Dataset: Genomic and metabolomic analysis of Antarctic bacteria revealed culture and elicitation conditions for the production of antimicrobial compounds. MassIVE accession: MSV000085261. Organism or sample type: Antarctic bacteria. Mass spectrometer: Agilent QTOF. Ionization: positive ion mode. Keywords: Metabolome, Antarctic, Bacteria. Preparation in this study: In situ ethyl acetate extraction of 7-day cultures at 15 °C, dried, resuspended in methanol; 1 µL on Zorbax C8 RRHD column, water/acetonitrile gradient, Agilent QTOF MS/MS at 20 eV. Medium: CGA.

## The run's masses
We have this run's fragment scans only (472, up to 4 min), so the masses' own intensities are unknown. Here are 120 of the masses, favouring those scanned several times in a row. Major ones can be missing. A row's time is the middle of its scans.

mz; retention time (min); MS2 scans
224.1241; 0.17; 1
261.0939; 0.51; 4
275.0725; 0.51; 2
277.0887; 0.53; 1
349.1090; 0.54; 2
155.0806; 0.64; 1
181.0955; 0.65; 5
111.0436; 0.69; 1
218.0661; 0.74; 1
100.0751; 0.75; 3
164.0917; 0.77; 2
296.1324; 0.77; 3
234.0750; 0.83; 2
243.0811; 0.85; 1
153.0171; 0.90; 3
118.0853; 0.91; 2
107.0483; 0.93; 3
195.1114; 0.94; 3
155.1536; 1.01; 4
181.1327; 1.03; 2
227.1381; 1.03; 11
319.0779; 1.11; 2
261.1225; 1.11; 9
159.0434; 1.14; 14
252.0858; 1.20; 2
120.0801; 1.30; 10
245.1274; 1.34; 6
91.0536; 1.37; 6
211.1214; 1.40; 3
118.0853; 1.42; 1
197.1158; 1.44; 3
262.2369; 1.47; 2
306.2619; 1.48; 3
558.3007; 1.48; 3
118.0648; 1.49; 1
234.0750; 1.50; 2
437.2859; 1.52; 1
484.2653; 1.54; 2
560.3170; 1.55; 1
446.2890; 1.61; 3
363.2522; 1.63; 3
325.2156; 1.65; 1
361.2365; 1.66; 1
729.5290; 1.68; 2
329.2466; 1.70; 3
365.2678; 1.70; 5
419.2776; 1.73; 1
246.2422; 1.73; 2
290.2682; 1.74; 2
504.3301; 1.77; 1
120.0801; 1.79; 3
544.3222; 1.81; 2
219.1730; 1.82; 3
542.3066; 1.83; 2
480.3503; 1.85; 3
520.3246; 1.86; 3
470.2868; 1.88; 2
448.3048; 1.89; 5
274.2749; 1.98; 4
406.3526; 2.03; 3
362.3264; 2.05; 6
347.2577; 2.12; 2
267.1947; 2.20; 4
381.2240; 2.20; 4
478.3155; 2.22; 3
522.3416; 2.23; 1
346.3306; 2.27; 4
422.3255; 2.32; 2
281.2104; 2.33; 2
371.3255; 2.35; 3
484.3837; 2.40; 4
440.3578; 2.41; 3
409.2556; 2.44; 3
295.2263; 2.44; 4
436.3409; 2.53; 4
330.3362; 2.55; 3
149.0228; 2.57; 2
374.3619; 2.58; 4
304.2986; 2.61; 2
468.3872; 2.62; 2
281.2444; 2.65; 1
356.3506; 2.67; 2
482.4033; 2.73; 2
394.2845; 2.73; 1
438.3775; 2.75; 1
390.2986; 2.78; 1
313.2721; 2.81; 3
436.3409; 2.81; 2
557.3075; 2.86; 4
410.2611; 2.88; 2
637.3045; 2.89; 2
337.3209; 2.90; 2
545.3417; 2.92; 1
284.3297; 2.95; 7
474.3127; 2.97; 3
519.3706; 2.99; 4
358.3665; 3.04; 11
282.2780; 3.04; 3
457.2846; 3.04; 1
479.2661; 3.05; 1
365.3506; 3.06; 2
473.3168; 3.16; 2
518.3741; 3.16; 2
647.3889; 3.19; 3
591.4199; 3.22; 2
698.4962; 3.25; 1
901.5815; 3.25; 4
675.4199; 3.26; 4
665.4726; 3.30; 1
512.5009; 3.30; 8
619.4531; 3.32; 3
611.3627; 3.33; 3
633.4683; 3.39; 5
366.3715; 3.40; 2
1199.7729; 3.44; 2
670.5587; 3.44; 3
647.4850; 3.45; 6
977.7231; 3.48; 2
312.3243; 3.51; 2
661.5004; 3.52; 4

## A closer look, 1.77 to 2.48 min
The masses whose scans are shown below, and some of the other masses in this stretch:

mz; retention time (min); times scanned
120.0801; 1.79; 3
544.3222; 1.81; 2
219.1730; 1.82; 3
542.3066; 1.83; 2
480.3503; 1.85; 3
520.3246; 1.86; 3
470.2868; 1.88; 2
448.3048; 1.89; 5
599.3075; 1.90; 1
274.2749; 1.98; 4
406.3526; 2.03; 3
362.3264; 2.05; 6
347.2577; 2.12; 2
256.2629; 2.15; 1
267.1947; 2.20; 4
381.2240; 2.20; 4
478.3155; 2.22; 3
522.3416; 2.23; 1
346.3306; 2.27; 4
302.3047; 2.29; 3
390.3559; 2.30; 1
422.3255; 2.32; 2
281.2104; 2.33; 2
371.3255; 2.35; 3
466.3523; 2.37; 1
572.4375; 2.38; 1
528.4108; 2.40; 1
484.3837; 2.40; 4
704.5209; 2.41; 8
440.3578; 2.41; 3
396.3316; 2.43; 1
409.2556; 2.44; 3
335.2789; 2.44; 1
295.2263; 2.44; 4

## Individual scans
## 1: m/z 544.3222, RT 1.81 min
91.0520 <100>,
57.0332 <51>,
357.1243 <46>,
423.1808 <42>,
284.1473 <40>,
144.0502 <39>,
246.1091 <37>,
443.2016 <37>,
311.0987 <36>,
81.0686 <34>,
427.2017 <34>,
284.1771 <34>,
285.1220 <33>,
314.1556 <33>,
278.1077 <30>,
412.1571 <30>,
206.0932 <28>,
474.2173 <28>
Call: Fragments with one fitting formula: 57.0332 C3H5O+.

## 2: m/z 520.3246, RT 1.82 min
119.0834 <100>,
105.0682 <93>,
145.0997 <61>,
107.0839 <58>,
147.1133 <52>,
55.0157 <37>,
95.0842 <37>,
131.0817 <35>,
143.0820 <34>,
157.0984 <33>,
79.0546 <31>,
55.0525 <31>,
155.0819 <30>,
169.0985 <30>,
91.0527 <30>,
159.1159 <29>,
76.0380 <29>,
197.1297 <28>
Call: Fragments with one fitting formula: 79.0546 C6H7+, 76.0380 C2H6NO2+, 55.0525 C4H7+.

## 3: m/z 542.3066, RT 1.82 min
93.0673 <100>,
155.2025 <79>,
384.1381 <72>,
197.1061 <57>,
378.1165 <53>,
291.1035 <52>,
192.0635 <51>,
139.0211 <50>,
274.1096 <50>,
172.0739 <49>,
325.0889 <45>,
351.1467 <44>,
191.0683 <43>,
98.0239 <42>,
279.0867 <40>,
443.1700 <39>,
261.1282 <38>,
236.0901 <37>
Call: Ion C29H45NNaO7+, likely [M+Na]+ of C29H45NO7; structure open. This ion alone may not settle the call.
Peak assignments:
- 98.0239 C4H4NO2+
- 279.0867 C14H15O6+
- 384.1381 C19H23NNaO6+

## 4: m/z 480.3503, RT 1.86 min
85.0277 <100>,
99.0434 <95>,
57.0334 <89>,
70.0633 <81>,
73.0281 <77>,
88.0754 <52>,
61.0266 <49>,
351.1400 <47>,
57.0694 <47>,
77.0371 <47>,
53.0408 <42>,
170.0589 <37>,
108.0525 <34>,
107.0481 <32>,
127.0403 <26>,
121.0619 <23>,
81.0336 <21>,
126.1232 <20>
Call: Fragments with one fitting formula: 88.0754 C4H10NO+, 73.0281 C3H5O2+, 70.0633 C4H8N+, 61.0266 C2H5O2+, 57.0694 C4H9+, 57.0334 C3H5O+. Possible markers: 70.0633 (proline immonium). Formula candidates: C24H50NO8+ 0.45.

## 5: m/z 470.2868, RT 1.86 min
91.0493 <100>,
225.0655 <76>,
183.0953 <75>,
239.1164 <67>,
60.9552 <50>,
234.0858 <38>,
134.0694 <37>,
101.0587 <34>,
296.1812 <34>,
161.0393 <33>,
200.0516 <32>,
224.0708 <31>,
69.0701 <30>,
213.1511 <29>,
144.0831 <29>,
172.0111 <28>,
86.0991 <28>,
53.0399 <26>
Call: Best ion formula, uncertain: C26H41NNaO5+. This ion alone may not settle the call.
Peak assignments:
- 53.0399 C4H5+
- 69.0701 C5H9+
- 101.0587 C5H9O2+
- 200.0516 C6H11NNaO5+
- 224.0708 C14H10NO2+
- 296.1812 C14H27NNaO4+

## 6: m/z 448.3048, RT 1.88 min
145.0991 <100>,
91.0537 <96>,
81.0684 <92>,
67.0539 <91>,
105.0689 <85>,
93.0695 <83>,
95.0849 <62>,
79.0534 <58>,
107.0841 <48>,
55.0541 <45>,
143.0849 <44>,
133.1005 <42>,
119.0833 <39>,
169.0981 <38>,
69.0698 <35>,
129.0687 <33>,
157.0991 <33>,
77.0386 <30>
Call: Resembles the [M+NH4]+ spectrum of [(2E,6Z,10Z)-7,11-bis(acetyloxymethyl)-3,15-dimethylhexadeca-2,6,10,14-tetraenyl] acetate (CC(=O)OCC=C(C)CCC=C(CCC=C(CCC=C(C)C)COC(C)=O)COC(C)=O, m/z 466.3163); the precursor differs by -H2O. That gives C26H42NO5+. The formula is firmer than the structure.
Peak assignments:
- 55.0541 C4H7+
- 67.0539 C5H7+
- 69.0698 C5H9+
- 77.0386 C6H5+
- 79.0534 C6H7+
- 81.0684 C6H9+
- 91.0537 C7H7+
- 93.0695 C7H9+
- 95.0849 C7H11+
- 105.0689 C8H9+
- 107.0841 C8H11+
- 129.0687 C10H9+
- 133.1005 C10H13+
- 143.0849 C11H11+
- 145.0991 C11H13+
- 157.0991 C12H13+

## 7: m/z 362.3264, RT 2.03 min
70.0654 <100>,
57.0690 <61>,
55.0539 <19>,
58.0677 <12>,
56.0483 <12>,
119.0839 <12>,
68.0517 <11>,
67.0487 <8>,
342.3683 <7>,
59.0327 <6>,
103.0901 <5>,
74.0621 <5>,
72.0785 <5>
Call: Ion C20H44NO4+, likely [M+H]+ of C20H43NO4; structure open. Class: Organonitrogen compounds. This scan alone may not settle the call.
Peak assignments:
- 55.0539 C4H7+
- 56.0483 C3H6N+
- 57.0690 C4H9+
- 70.0654 C4H8N+
- 119.0839 C9H11+

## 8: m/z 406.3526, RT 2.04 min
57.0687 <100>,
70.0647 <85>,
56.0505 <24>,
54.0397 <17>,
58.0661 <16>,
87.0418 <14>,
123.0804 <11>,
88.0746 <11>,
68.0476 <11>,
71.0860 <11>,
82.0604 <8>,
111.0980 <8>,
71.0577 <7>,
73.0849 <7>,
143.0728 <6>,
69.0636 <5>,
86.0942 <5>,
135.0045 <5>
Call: Best ion formula, uncertain: C22H48NO5+.
Peak assignments:
- 56.0505 C3H6N+
- 57.0687 C4H9+
- 58.0661 C3H8N+
- 68.0476 C4H6N+
- 70.0647 C4H8N+
- 71.0860 C5H11+
- 88.0746 C4H10NO+
- 123.0804 C8H11O+
Possible structures for C22H47NO5 [M+H]+ (probability):
- CCCCCCCCCCCCN(CCO)CCOCCOCCOCCO 0.32
- other 0.68

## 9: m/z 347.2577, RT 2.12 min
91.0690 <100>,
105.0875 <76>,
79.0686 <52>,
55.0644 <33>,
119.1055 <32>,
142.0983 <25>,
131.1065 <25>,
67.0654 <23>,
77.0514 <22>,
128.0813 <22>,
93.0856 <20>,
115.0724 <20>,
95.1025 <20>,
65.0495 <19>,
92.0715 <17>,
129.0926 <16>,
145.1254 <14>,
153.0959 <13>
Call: Composition C22H35O3+; not identified further. This scan alone may not settle the call. Some main peaks are unassigned, so the spectrum may be mixed.

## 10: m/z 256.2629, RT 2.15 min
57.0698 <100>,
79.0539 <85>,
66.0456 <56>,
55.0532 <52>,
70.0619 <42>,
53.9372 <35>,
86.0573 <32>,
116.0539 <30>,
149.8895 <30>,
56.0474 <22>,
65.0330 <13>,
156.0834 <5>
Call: Composition C16H34NO+; not identified further. This scan alone may not settle the call.
Peak assignments:
- 55.0532 C4H7+
- 57.0698 C4H9+
- 79.0539 C6H7+

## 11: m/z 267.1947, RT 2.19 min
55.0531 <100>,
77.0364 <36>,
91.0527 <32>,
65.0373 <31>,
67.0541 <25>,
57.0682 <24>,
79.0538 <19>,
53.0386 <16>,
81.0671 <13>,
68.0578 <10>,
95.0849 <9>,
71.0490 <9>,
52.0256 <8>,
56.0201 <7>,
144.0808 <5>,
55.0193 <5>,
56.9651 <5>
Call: Ion C16H27O3+, likely [M+H]+ of C16H26O3; structure open.
Peak assignments:
- 53.0386 C4H5+
- 55.0531 C4H7+
- 57.0682 C4H9+
- 65.0373 C5H5+
- 67.0541 C5H7+
- 71.0490 C4H7O+
- 79.0538 C6H7+
- 91.0527 C7H7+
- 95.0849 C7H11+

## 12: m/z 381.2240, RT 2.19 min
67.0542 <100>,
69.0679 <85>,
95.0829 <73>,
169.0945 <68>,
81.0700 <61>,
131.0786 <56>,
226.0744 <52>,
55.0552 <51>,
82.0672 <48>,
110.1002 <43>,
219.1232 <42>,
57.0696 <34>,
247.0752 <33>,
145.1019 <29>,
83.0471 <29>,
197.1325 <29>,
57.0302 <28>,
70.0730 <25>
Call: Fragments with one fitting formula: 81.0700 C6H9+, 67.0542 C5H7+, 57.0696 C4H9+, 55.0552 C4H7+.

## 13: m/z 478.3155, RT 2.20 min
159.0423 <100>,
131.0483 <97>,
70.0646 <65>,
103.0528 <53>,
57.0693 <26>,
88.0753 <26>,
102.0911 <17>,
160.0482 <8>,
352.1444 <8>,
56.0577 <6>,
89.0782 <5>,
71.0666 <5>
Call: Fragments with one fitting formula: 88.0753 C4H10NO+, 70.0646 C4H8N+, 57.0693 C4H9+. Possible markers: 70.0646 (proline immonium).

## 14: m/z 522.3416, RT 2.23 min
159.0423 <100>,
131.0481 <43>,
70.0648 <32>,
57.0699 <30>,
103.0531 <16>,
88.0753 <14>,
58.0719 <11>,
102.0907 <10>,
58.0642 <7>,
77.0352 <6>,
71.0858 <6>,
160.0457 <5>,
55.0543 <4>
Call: Fragments with one fitting formula: 88.0753 C4H10NO+, 71.0858 C5H11+, 70.0648 C4H8N+, 58.0642 C3H8N+, 57.0699 C4H9+. Possible markers: 70.0648 (proline immonium).

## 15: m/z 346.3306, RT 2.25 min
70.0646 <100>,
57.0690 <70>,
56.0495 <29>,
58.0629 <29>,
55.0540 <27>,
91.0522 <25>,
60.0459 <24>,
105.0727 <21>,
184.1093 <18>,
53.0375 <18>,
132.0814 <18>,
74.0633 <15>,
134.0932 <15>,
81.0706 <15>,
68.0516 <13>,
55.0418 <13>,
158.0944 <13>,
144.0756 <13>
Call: [M+H]+ of C20H43NO3; a weak lead is 2-[2-(2-hydroxyethoxy)ethyl-tetradecylamino]ethanol, CCCCCCCCCCCCCCN(CCO)CCOCCO or something close to it. This scan alone may not settle the call.
Peak assignments:
- 53.0375 C4H5+
- 55.0540 C4H7+
- 56.0495 C3H6N+
- 57.0690 C4H9+
- 70.0646 C4H8N+
- 81.0706 C6H9+

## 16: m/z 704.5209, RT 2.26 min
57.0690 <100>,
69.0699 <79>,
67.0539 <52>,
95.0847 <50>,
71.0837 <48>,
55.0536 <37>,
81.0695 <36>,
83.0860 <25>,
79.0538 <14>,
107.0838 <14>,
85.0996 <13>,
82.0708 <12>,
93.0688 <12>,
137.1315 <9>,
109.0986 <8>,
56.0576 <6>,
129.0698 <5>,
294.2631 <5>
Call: Composition C38H75NO8P+; not identified further. Class: Glycerophospholipids.
Peak assignments:
- 55.0536 C4H7+
- 57.0690 C4H9+
- 67.0539 C5H7+
- 69.0699 C5H9+
- 71.0837 C5H11+
- 79.0538 C6H7+
- 81.0695 C6H9+
- 83.0860 C6H11+
- 85.0996 C6H13+
- 93.0688 C7H9+
- 95.0847 C7H11+
- 107.0838 C8H11+
- 129.0698 C10H9+
- 137.1315 C10H17+

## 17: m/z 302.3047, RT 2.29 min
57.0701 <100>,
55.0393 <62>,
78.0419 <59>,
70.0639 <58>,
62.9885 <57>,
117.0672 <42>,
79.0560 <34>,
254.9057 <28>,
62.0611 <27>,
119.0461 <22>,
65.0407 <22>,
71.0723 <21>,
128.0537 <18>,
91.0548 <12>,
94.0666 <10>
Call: Best ion formula, uncertain: C18H40NO2+. Some main peaks are unassigned, so the spectrum may be mixed.

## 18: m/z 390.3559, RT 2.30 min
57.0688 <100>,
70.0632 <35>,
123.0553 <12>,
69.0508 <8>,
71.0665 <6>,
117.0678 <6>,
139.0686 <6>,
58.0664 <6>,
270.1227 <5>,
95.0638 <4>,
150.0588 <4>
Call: Fragments with one fitting formula: 58.0664 C3H8N+, 57.0688 C4H9+.

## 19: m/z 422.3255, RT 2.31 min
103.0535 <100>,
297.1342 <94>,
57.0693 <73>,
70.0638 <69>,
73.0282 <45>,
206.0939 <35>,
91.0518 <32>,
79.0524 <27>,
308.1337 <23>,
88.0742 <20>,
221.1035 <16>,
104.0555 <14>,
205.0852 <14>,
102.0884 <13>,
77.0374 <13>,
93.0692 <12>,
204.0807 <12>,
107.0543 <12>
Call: Fragments with one fitting formula: 88.0742 C4H10NO+, 73.0282 C3H5O2+, 70.0638 C4H8N+, 57.0693 C4H9+. Possible markers: 70.0638 (proline immonium).

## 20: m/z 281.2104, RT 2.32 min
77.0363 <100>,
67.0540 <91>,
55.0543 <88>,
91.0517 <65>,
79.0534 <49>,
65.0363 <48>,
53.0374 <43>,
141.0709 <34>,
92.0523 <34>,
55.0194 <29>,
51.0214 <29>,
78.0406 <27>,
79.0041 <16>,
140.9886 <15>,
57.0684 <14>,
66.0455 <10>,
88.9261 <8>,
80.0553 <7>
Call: Best ion formula, uncertain: C17H29O3+. This scan alone may not settle the call.
Peak assignments:
- 51.0214 C4H3+
- 53.0374 C4H5+
- 55.0543 C4H7+
- 57.0684 C4H9+
- 67.0540 C5H7+
- 79.0534 C6H7+
- 141.0709 C11H9+

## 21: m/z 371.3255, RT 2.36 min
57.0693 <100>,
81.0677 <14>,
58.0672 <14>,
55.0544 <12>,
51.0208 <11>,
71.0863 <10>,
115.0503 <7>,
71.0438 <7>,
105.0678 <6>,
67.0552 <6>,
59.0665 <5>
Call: Composition C21H43N2O3+; not identified further. This scan alone may not settle the call.
Peak assignments:
- 55.0544 C4H7+
- 57.0693 C4H9+
- 67.0552 C5H7+
- 71.0863 C5H11+
- 115.0503 C4H7N2O2+

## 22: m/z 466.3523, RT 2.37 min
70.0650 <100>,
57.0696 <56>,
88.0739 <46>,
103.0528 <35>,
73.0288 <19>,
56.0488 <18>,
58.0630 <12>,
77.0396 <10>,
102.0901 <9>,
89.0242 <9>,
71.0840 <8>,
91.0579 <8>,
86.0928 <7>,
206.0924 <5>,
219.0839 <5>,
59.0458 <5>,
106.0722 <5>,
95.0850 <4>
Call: Formula candidates: C27H48NO5+ 0.67; C24H52NO5S+ 0.09. The first would be C27H47NO5 as [M+H]+. Assuming C27H48NO5+: assigned product ions: 103.0528 C8H7+, 102.0901 C5H12NO+, 95.0850 C7H11+, 89.0242 C3H5O3+, 88.0739 C4H10NO+, 77.0396 C6H5+, 73.0288 C3H5O2+, 71.0840 C5H11+, 70.0650 C4H8N+, 57.0696 C4H9+, 56.0488 C3H6N+.

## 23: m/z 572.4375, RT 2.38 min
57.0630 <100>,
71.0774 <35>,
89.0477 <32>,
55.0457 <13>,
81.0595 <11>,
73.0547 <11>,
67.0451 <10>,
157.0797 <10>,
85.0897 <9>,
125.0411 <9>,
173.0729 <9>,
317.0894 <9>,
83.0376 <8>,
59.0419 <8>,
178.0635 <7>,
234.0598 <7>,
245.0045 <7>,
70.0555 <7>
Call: Composition C28H62NO10+; not identified further. This scan alone may not settle the call. Some main peaks are unassigned, so the spectrum may be mixed.

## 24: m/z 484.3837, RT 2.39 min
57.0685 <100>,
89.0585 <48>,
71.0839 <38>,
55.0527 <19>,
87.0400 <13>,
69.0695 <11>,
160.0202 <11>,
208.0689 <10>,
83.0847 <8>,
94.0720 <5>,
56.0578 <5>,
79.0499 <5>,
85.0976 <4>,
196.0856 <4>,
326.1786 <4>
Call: Ion C24H54NO8+, likely [M+NH4]+ of C24H50O8; structure open. Class: Organooxygen compounds.
Peak assignments:
- 55.0527 C4H7+
- 57.0685 C4H9+
- 69.0695 C5H9+
- 71.0839 C5H11+
- 83.0847 C6H11+
- 89.0585 C4H9O2+
Possible structures for C24H50O8 [M+NH4]+ (probability):
- CCCCCCCCCCOCCOCCOCCOCCOCCOCCOCCO 0.50
- CC(C)CCCCCCCOCCOCCOCCOCCOCCOCCOCCO 0.05
- CCCCCCCCOCCOCCOCCOCCOCCOCCOCCOCC 0.04
- other 0.41

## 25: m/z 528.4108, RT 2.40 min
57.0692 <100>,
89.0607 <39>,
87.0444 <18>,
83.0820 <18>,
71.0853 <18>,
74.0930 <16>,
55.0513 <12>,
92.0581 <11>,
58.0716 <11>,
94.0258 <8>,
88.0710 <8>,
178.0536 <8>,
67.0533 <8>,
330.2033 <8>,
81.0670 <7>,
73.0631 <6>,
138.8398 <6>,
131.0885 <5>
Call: [M+NH4]+ of C26H54O9; a weak lead is CCCCCCCCCCOCCOCCOCCOCCOCCOCCOCCOCCO or something close to it. This scan alone may not settle the call.
Peak assignments:
- 57.0692 C4H9+
- 67.0533 C5H7+
- 71.0853 C5H11+
- 73.0631 C4H9O+
- 87.0444 C4H7O2+
- 89.0607 C4H9O2+

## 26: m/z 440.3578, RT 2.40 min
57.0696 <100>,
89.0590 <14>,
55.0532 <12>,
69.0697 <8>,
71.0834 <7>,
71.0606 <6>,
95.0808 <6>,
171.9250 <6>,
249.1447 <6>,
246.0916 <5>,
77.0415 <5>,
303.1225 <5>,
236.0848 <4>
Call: Ion C22H50NO7+, likely [M+NH4]+ of C22H46O7; structure open. Class: Organooxygen compounds.
Peak assignments:
- 55.0532 C4H7+
- 57.0696 C4H9+
- 69.0697 C5H9+
- 89.0590 C4H9O2+
Possible structures for C22H46O7 [M+NH4]+ (probability):
- CCCCCCCCCCOCCOCCOCCOCCOCCOCCO 0.50
- other 0.50

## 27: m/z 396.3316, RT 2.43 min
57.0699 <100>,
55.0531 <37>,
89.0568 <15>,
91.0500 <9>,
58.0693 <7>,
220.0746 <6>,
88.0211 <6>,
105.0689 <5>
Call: Best ion formula, uncertain: C20H46NO6+.
Peak assignments:
- 55.0531 C4H7+
- 57.0699 C4H9+
- 105.0689 C8H9+
Possible structures for C20H42O6 [M+NH4]+ (probability):
- 2-[2-[2-[2-(2-decoxyethoxy)ethoxy]ethoxy]ethoxy]ethanol, CCCCCCCCCCOCCOCCOCCOCCOCCO 0.16
- CCCCC(CC)CCCOCCOCCOCCOCCOCCO 0.06
- CCCCCCC(C)CCOCCOCCOCCOCCOCCO 0.04
- other 0.74

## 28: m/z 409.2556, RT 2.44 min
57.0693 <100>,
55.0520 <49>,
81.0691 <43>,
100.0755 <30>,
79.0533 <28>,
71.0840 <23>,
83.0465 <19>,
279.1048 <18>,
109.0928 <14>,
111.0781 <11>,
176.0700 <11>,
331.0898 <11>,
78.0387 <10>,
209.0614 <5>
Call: Fragments with one fitting formula: 71.0840 C5H11+, 57.0693 C4H9+.

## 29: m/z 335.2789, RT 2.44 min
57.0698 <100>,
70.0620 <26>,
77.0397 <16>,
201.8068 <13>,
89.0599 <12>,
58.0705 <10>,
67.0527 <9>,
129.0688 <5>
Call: Ion C18H39O5+, likely [M+H]+ of C18H38O5; structure open.
Peak assignments:
- 57.0698 C4H9+
- 67.0527 C5H7+
- 77.0397 C6H5+

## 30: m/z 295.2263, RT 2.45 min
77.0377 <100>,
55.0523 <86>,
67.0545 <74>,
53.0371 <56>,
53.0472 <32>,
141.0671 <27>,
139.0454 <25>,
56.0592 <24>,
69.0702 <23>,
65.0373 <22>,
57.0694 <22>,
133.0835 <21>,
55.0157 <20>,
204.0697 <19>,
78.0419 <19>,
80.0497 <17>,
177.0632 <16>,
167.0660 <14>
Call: Composition C18H31O3+; not identified further. Some main peaks are unassigned, so the spectrum may be mixed.

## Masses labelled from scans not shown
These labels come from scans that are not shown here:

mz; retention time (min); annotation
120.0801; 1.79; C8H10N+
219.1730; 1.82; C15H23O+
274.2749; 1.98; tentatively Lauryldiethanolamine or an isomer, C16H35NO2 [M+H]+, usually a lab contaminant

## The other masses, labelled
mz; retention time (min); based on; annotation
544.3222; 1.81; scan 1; unlabelled
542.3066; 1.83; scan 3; probably C29H45NO7 [M+Na]+
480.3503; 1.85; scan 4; unlabelled
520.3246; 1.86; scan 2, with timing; probably [M+H]+ of the molecule that gives 542.3066 (C29H45NO7)
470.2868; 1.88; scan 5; tentatively C26H41NNaO5+
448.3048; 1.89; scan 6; C26H42NO5+
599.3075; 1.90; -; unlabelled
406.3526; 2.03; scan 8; tentatively C22H48NO5+
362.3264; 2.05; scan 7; probably C20H43NO4 [M+H]+
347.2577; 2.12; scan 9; probably C22H35O3+ (the spectrum may be mixed)
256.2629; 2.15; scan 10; probably C16H34NO+
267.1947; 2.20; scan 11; probably C16H26O3 [M+H]+
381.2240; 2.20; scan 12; unlabelled
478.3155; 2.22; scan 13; unlabelled
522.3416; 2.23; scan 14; unlabelled
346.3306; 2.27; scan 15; tentatively 2-[2-(2-hydroxyethoxy)ethyl-tetradecylamino]ethanol or an isomer, C20H43NO3 [M+H]+, usually a lab contaminant
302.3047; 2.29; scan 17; tentatively C18H40NO2+ (the spectrum may be mixed)
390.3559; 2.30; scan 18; unlabelled
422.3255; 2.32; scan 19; unlabelled
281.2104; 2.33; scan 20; tentatively C17H29O3+
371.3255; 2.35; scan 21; probably C21H43N2O3+
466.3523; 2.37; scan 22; unlabelled
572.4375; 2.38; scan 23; probably C28H62NO10+ (the spectrum may be mixed), in a PEG-type series, so probably a contaminant
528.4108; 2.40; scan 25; tentatively CCCCCCCCCCOCCOCCOCCOCCOCCOCCOCCOCCO or an isomer, C26H54O9 [M+NH4]+, usually a lab contaminant
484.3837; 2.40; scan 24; probably C24H50O8 [M+NH4]+, in a PEG-type series, so probably a contaminant
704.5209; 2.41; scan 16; C38H75NO8P+
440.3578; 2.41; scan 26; probably C22H46O7 [M+NH4]+, in a PEG-type series, so probably a contaminant
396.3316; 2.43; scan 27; tentatively C20H46NO6+, in a PEG-type series, so probably a contaminant
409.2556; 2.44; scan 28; unlabelled
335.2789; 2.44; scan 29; probably C18H38O5 [M+H]+
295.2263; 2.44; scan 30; probably C18H31O3+ (the spectrum may be mixed)

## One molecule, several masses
- At 1.83 min, 2 masses probably come from one molecule, C29H45NO7: 542.3066 [M+Na]+ and 520.3246 [M+H]+.